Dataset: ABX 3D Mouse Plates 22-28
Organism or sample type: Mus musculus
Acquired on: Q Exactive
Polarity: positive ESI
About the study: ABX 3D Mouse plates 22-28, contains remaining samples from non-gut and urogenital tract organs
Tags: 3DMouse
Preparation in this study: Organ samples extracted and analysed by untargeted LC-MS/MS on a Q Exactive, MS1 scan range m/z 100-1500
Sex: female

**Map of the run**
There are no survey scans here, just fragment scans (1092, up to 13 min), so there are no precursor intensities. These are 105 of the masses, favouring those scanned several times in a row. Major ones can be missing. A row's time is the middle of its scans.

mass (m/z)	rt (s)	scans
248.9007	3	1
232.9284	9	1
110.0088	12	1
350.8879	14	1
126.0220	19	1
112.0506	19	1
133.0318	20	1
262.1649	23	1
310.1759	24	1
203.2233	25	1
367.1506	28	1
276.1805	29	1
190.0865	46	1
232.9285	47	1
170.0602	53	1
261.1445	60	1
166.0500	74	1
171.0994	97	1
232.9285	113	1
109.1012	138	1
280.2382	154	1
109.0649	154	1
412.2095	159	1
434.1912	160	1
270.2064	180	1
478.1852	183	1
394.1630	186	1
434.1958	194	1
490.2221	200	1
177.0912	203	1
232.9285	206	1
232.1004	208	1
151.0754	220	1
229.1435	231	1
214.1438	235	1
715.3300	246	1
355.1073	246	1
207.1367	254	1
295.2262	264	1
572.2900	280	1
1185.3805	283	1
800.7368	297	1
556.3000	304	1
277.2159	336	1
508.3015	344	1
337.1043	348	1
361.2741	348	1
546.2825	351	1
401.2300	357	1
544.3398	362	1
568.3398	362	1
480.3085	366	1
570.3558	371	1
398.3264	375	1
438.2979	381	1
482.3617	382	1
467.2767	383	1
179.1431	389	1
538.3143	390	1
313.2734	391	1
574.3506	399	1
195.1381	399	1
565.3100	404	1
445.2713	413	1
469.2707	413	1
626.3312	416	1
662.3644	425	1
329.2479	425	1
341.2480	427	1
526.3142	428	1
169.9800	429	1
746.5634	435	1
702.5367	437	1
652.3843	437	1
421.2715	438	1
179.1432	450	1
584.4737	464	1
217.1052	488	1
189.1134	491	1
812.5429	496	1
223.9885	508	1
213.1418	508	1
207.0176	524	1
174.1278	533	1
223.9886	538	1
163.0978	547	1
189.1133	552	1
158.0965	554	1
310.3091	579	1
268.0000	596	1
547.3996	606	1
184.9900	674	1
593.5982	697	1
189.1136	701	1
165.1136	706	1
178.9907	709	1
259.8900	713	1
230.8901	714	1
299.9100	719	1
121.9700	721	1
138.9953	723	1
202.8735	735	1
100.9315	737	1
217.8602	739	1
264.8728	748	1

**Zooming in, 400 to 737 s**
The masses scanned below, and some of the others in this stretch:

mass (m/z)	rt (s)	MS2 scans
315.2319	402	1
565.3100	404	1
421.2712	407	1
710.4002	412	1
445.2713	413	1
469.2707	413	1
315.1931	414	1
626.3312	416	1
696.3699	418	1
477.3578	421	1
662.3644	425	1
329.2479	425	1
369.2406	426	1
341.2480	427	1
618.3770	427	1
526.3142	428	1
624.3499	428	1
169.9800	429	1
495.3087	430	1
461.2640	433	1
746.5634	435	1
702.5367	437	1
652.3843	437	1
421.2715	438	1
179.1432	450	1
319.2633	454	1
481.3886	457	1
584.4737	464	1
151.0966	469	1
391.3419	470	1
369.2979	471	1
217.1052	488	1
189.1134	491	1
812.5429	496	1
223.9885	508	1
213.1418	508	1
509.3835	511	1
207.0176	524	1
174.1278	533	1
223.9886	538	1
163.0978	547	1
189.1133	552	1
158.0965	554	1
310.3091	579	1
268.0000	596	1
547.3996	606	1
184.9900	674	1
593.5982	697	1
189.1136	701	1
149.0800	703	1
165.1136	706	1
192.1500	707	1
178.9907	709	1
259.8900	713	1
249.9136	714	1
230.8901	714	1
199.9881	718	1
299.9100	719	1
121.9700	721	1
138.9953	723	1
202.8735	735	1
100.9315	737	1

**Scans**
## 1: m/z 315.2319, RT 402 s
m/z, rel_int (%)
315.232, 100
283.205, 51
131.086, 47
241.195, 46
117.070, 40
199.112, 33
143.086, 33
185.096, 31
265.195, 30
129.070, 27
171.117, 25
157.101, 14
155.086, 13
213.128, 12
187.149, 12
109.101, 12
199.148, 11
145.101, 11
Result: The ion is C21H31O2+.
Annotated peaks:
- m/z 109.101 C8H13+
- m/z 117.070 C9H9+
- m/z 129.070 C10H9+
- m/z 131.086 C10H11+
- m/z 143.086 C11H11+
- m/z 145.101 C11H13+
- m/z 155.086 C12H11+
- m/z 157.101 C12H13+
- m/z 171.117 C13H15+
- m/z 185.096 C13H13O+
- m/z 187.149 C14H19+
- m/z 199.112 C14H15O+
- m/z 199.148 C15H19+
- m/z 213.128 C15H17O+
- m/z 241.195 C18H25+ (loss of C3H6O2)
- m/z 265.195 C20H25+
- m/z 315.232 precursor

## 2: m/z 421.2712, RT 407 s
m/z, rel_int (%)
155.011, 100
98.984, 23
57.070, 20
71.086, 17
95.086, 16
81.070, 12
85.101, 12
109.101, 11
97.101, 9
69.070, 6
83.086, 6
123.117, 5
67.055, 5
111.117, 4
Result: The ion is C23H42KO4+. Another ion of the same compound would help confirm this.
Annotated peaks:
- m/z 57.070 C4H9+
- m/z 67.055 C5H7+
- m/z 69.070 C5H9+
- m/z 71.086 C5H11+
- m/z 81.070 C6H9+
- m/z 83.086 C6H11+
- m/z 85.101 C6H13+
- m/z 95.086 C7H11+
- m/z 97.101 C7H13+
- m/z 98.984 C2H4KO2+
- m/z 109.101 C8H13+
- m/z 111.117 C8H15+
- m/z 123.117 C9H15+
- m/z 155.011 C5H8KO3+

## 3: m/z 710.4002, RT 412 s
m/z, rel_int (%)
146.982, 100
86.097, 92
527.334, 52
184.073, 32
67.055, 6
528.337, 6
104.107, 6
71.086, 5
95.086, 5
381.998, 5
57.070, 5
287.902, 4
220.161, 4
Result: By mass alone: 104.107 C5H14NO+, 86.097 C5H12N+, 67.055 C5H7+. Candidate ion formulas, none certain: C35H62NNaO10P+, score 0.36. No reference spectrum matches.

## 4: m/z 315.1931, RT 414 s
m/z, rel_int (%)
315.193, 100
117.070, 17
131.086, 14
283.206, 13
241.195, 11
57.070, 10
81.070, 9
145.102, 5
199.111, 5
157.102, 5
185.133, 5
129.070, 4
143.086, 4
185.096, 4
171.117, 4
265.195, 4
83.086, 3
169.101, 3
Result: The ion is C18H28NaO3+. Another ion of the same compound would help confirm this.
Annotated peaks:
- m/z 57.070 C4H9+
- m/z 81.070 C6H9+
- m/z 83.086 C6H11+
- m/z 117.070 C9H9+
- m/z 129.070 C10H9+
- m/z 131.086 C10H11+
- m/z 143.086 C11H11+
- m/z 145.102 C11H13+
- m/z 157.102 C12H13+
- m/z 169.101 C13H13+
- m/z 171.117 C13H15+
- m/z 185.133 C14H17+
- m/z 241.195 C18H25+
- m/z 315.193 precursor

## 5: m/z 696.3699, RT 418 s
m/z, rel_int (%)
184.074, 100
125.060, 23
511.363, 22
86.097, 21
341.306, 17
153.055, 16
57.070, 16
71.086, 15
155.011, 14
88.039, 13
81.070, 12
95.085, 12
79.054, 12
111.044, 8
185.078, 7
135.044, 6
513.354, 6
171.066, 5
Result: By mass alone: 153.055 C8H9O3+, 125.060 C7H9O2+, 111.044 C6H7O2+, 95.085 C7H11+, 88.039 C3H6NO2+, 86.097 C5H12N+, 81.070 C6H9+, 79.054 C6H7+, 71.086 C5H11+, 57.070 C4H9+. Formula: undetermined. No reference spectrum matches.

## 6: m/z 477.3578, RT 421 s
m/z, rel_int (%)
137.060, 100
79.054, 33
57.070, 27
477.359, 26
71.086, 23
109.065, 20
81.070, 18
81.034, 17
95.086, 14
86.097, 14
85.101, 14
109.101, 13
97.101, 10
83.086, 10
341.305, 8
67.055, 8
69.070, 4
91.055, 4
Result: Formula only (level 4): ion C29H49O5+; adduct uncertain.
Annotated peaks:
- m/z 57.070 C4H9+
- m/z 67.055 C5H7+
- m/z 69.070 C5H9+
- m/z 71.086 C5H11+
- m/z 79.054 C6H7+
- m/z 81.034 C5H5O+
- m/z 81.070 C6H9+
- m/z 83.086 C6H11+
- m/z 85.101 C6H13+
- m/z 91.055 C7H7+
- m/z 95.086 C7H11+
- m/z 97.101 C7H13+
- m/z 109.065 C7H9O+
- m/z 109.101 C8H13+
- m/z 137.060 C8H9O2+
- m/z 341.305 C21H41O3+
- m/z 477.359 precursor

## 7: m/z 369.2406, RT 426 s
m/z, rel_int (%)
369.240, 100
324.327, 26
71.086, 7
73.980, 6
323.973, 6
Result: The ion is C22H34NaO3+. Another ion of the same compound would help confirm this.

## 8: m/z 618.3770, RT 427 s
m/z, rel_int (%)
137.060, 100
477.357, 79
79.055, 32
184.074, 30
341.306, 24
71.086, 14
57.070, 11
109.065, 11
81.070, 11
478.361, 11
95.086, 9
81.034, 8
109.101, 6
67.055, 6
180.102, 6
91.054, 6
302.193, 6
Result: The ion is C31H57NO9P+. Class: Glycerophospholipids.
Annotated peaks:
- m/z 57.070 C4H9+
- m/z 67.055 C5H7+
- m/z 71.086 C5H11+
- m/z 79.055 C6H7+
- m/z 81.034 C5H5O+
- m/z 81.070 C6H9+
- m/z 91.054 C7H7+
- m/z 95.086 C7H11+
- m/z 109.065 C7H9O+
- m/z 109.101 C8H13+
- m/z 137.060 C8H9O2+
- m/z 180.102 C10H14NO2+
- m/z 184.074 C5H15NO4P+
- m/z 341.306 C21H41O3+
- m/z 477.357 C29H49O5+

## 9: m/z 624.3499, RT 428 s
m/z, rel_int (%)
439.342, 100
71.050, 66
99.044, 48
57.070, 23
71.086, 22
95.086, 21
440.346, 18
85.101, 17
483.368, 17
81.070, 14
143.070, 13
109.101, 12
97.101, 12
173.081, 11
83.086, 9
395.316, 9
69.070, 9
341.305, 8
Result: The ion is C29H55NO11P+.
Annotated peaks:
- m/z 57.070 C4H9+
- m/z 69.070 C5H9+
- m/z 71.050 C4H7O+
- m/z 71.086 C5H11+
- m/z 81.070 C6H9+
- m/z 83.086 C6H11+
- m/z 85.101 C6H13+
- m/z 95.086 C7H11+
- m/z 97.101 C7H13+
- m/z 99.044 C5H7O2+
- m/z 109.101 C8H13+
- m/z 143.070 C7H11O3+
- m/z 173.081 C8H13O4+
- m/z 341.305 C21H41O3+
- m/z 395.316 C24H43O4+
- m/z 439.342 C26H47O5+
- m/z 483.368 C28H51O6+

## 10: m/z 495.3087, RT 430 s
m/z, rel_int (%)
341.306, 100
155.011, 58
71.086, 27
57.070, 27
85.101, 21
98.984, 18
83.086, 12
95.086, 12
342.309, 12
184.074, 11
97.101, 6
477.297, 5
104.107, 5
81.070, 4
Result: The ion is C24H48O8P+.
Annotated peaks:
- m/z 57.070 C4H9+
- m/z 71.086 C5H11+
- m/z 81.070 C6H9+
- m/z 83.086 C6H11+
- m/z 85.101 C6H13+
- m/z 95.086 C7H11+
- m/z 97.101 C7H13+
- m/z 98.984 H4O4P+
- m/z 155.011 C3H8O5P+
- m/z 341.306 C21H41O3+
- m/z 477.297 C24H46O7P+ (loss of H2O)

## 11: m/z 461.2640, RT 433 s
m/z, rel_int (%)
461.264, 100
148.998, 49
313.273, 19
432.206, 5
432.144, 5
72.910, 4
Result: Ion C21H43NaO7P+, likely [M+Na]+ of C21H43O7P; structure open.
Chance of each structure for C21H43O7P [M+Na]+:
- CCCCCCCCCCCCCCCC(=O)OCC(O)COP(=O)(O)OCC, p=0.40
- CCCCCCCCCCCCCCCC(=O)OCC(O)COP(=O)(OC)OC, p=0.15
- something else, p=0.45
Annotated peaks:
- m/z 148.998 C2H7NaO4P+
- m/z 313.273 C19H37O3+
- m/z 461.264 precursor

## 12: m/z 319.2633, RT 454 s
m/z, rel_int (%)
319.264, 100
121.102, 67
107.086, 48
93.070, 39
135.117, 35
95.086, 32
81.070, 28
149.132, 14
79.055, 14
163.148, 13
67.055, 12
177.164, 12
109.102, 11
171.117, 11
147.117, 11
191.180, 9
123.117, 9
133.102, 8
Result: The ion is C21H35O2+.
Annotated peaks:
- m/z 67.055 C5H7+
- m/z 79.055 C6H7+
- m/z 81.070 C6H9+
- m/z 93.070 C7H9+
- m/z 95.086 C7H11+
- m/z 107.086 C8H11+
- m/z 109.102 C8H13+
- m/z 121.102 C9H13+
- m/z 123.117 C9H15+
- m/z 133.102 C10H13+
- m/z 135.117 C10H15+
- m/z 147.117 C11H15+
- m/z 149.132 C11H17+
- m/z 163.148 C12H19+
- m/z 171.117 C13H15+
- m/z 177.164 C13H21+
- m/z 191.180 C14H23+
- m/z 319.264 precursor

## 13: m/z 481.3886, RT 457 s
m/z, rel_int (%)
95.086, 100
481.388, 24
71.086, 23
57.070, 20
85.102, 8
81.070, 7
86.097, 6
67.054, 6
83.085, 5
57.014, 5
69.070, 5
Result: The ion is best explained as C29H53O5+.
Annotated peaks:
- m/z 57.070 C4H9+
- m/z 67.054 C5H7+
- m/z 69.070 C5H9+
- m/z 71.086 C5H11+
- m/z 81.070 C6H9+
- m/z 83.085 C6H11+
- m/z 85.102 C6H13+
- m/z 95.086 C7H11+
- m/z 481.388 precursor

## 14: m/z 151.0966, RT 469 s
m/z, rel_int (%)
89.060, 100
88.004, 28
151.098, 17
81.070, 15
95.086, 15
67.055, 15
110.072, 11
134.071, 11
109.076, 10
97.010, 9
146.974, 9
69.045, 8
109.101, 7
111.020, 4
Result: Likely Triethylene glycol, OCCOCCOCCO (C6H14O4, [M+H]+).
Chance of each structure for C6H14O4 [M+H]+:
- Triethylene glycol, OCCOCCOCCO, p=0.81
- something else, p=0.19
Annotated peaks:
- m/z 67.055 C5H7+
- m/z 89.060 C4H9O2+ (*CCOCCO)
- m/z 151.098 precursor

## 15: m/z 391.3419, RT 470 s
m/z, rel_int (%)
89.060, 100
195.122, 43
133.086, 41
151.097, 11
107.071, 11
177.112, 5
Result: Likely 2-[2-[2-(2-tetradecoxyethoxy)ethoxy]ethoxy]ethanol, CCCCCCCCCCCCCCOCCOCCOCCOCCO or a close isomer (C22H46O5, [M+H]+). Class: Organooxygen compounds.
Annotated peaks:
- m/z 107.071 C4H11O3+
- m/z 151.097 C6H15O4+
- m/z 195.122 C8H19O5+

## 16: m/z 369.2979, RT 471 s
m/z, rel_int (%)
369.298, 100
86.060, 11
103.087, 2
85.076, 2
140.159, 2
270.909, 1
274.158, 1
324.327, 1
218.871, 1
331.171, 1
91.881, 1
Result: Tentative composition C20H42NaO4+. Another ion of the same compound would help confirm this.

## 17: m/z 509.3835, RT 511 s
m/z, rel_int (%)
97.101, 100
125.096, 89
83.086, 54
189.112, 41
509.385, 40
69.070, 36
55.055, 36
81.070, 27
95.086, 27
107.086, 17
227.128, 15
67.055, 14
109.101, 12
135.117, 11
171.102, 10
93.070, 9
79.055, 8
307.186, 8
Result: Tentative composition C30H53O6+.
Annotated peaks:
- m/z 55.055 C4H7+
- m/z 67.055 C5H7+
- m/z 69.070 C5H9+
- m/z 79.055 C6H7+
- m/z 81.070 C6H9+
- m/z 83.086 C6H11+
- m/z 93.070 C7H9+
- m/z 95.086 C7H11+
- m/z 97.101 C7H13+
- m/z 107.086 C8H11+
- m/z 109.101 C8H13+
- m/z 125.096 C8H13O+
- m/z 135.117 C10H15+
- m/z 171.102 C9H15O3+
- m/z 189.112 C9H17O4+
- m/z 227.128 C12H19O4+
- m/z 509.385 precursor

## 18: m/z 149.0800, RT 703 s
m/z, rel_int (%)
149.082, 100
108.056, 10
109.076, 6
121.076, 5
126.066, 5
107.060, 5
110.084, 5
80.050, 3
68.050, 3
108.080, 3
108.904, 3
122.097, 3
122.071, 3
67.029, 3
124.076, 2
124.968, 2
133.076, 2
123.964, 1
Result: By mass alone: 80.050 C5H6N+, 68.050 C4H6N+, 67.029 C3H3N2+. Formula: undetermined. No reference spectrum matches.

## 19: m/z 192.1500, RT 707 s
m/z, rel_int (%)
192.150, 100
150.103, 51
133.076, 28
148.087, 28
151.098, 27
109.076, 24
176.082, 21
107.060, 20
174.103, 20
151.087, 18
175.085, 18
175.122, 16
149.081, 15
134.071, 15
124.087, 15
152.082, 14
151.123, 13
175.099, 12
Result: Tentative composition C11H18N3+. This spectrum alone may not be enough to confirm it.
Chance of each structure for C11H17N3 [M+H]+:
- 2-cyclohexyl-4,6-dimethyl-1,3,5-triazine, Cc1nc(C)nc(C2CCCCC2)n1, p=0.24
- something else, p=0.76
Annotated peaks:
- m/z 107.060 C6H7N2+ (loss of C5H11N)
- m/z 109.076 C6H9N2+ (loss of C5H9N)
- m/z 124.087 C6H10N3+ (loss of C5H8)
- m/z 133.076 C8H9N2+ (loss of C3H9N)
- m/z 134.071 C7H8N3+ (loss of C4H10)
- m/z 148.087 C8H10N3+ (loss of C3H8)
- m/z 150.103 C8H12N3+ (loss of C3H6)
- m/z 151.123 C9H15N2+ (loss of C2H3N)
- m/z 175.122 C11H15N2+ (loss of NH3)
- m/z 192.150 precursor

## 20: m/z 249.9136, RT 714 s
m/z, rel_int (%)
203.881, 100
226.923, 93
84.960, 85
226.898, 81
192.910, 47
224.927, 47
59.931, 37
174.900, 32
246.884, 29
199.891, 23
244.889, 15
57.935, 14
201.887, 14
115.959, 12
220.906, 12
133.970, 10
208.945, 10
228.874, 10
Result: Reads as inorganic or metal-containing ion.

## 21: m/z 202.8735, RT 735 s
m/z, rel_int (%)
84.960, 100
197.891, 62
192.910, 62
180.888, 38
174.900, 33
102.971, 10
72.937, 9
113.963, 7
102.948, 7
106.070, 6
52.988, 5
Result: Reads as inorganic or metal-containing ion.

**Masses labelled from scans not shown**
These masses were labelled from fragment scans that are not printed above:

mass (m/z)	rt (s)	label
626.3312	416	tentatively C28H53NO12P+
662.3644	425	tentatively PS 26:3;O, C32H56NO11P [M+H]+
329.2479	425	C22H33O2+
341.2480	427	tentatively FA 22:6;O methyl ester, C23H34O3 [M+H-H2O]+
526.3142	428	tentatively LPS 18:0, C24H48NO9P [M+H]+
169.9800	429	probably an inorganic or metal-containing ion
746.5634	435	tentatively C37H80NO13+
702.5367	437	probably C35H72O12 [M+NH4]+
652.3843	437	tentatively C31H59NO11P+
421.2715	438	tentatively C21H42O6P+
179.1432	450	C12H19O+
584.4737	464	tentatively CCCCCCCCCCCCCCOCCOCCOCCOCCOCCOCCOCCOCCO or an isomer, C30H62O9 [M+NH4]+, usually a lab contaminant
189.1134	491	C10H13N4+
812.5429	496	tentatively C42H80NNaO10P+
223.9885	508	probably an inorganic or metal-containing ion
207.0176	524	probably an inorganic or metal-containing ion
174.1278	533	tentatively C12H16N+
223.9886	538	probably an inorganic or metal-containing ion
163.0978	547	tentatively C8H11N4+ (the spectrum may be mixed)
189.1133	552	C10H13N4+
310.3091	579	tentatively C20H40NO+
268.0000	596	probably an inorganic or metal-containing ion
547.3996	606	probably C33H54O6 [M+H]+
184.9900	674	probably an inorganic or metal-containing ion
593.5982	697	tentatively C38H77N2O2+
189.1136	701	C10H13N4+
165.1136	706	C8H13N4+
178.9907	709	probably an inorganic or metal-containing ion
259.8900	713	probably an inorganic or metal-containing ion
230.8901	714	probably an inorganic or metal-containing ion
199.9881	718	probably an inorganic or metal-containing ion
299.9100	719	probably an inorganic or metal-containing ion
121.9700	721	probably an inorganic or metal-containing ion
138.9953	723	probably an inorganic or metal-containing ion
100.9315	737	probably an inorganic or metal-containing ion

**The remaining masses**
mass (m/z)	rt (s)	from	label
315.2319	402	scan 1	C21H31O2+
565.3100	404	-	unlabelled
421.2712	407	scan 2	probably C23H42KO4+
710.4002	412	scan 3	unlabelled
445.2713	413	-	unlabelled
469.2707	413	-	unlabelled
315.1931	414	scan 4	probably C18H28NaO3+
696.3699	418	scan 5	unlabelled
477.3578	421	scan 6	C29H49O5+
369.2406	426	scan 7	probably C22H34NaO3+
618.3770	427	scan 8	C31H57NO9P+
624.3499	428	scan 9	C29H55NO11P+
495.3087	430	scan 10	C24H48O8P+
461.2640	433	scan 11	probably C21H43O7P [M+Na]+
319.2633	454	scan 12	C21H35O2+
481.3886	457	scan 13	C29H53O5+
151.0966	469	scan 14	likely Triethylene glycol, C6H14O4 [M+H]+, usually a lab contaminant
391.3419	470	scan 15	likely 2-[2-[2-(2-tetradecoxyethoxy)ethoxy]ethoxy]ethanol or an isomer, C22H46O5 [M+H]+, usually a lab contaminant
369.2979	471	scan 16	tentatively C20H42NaO4+
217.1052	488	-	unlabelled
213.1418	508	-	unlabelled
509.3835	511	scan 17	tentatively C30H53O6+
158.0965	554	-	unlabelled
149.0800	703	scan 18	unlabelled
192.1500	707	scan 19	tentatively C11H18N3+
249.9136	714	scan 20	probably an inorganic or metal-containing ion
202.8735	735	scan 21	probably an inorganic or metal-containing ion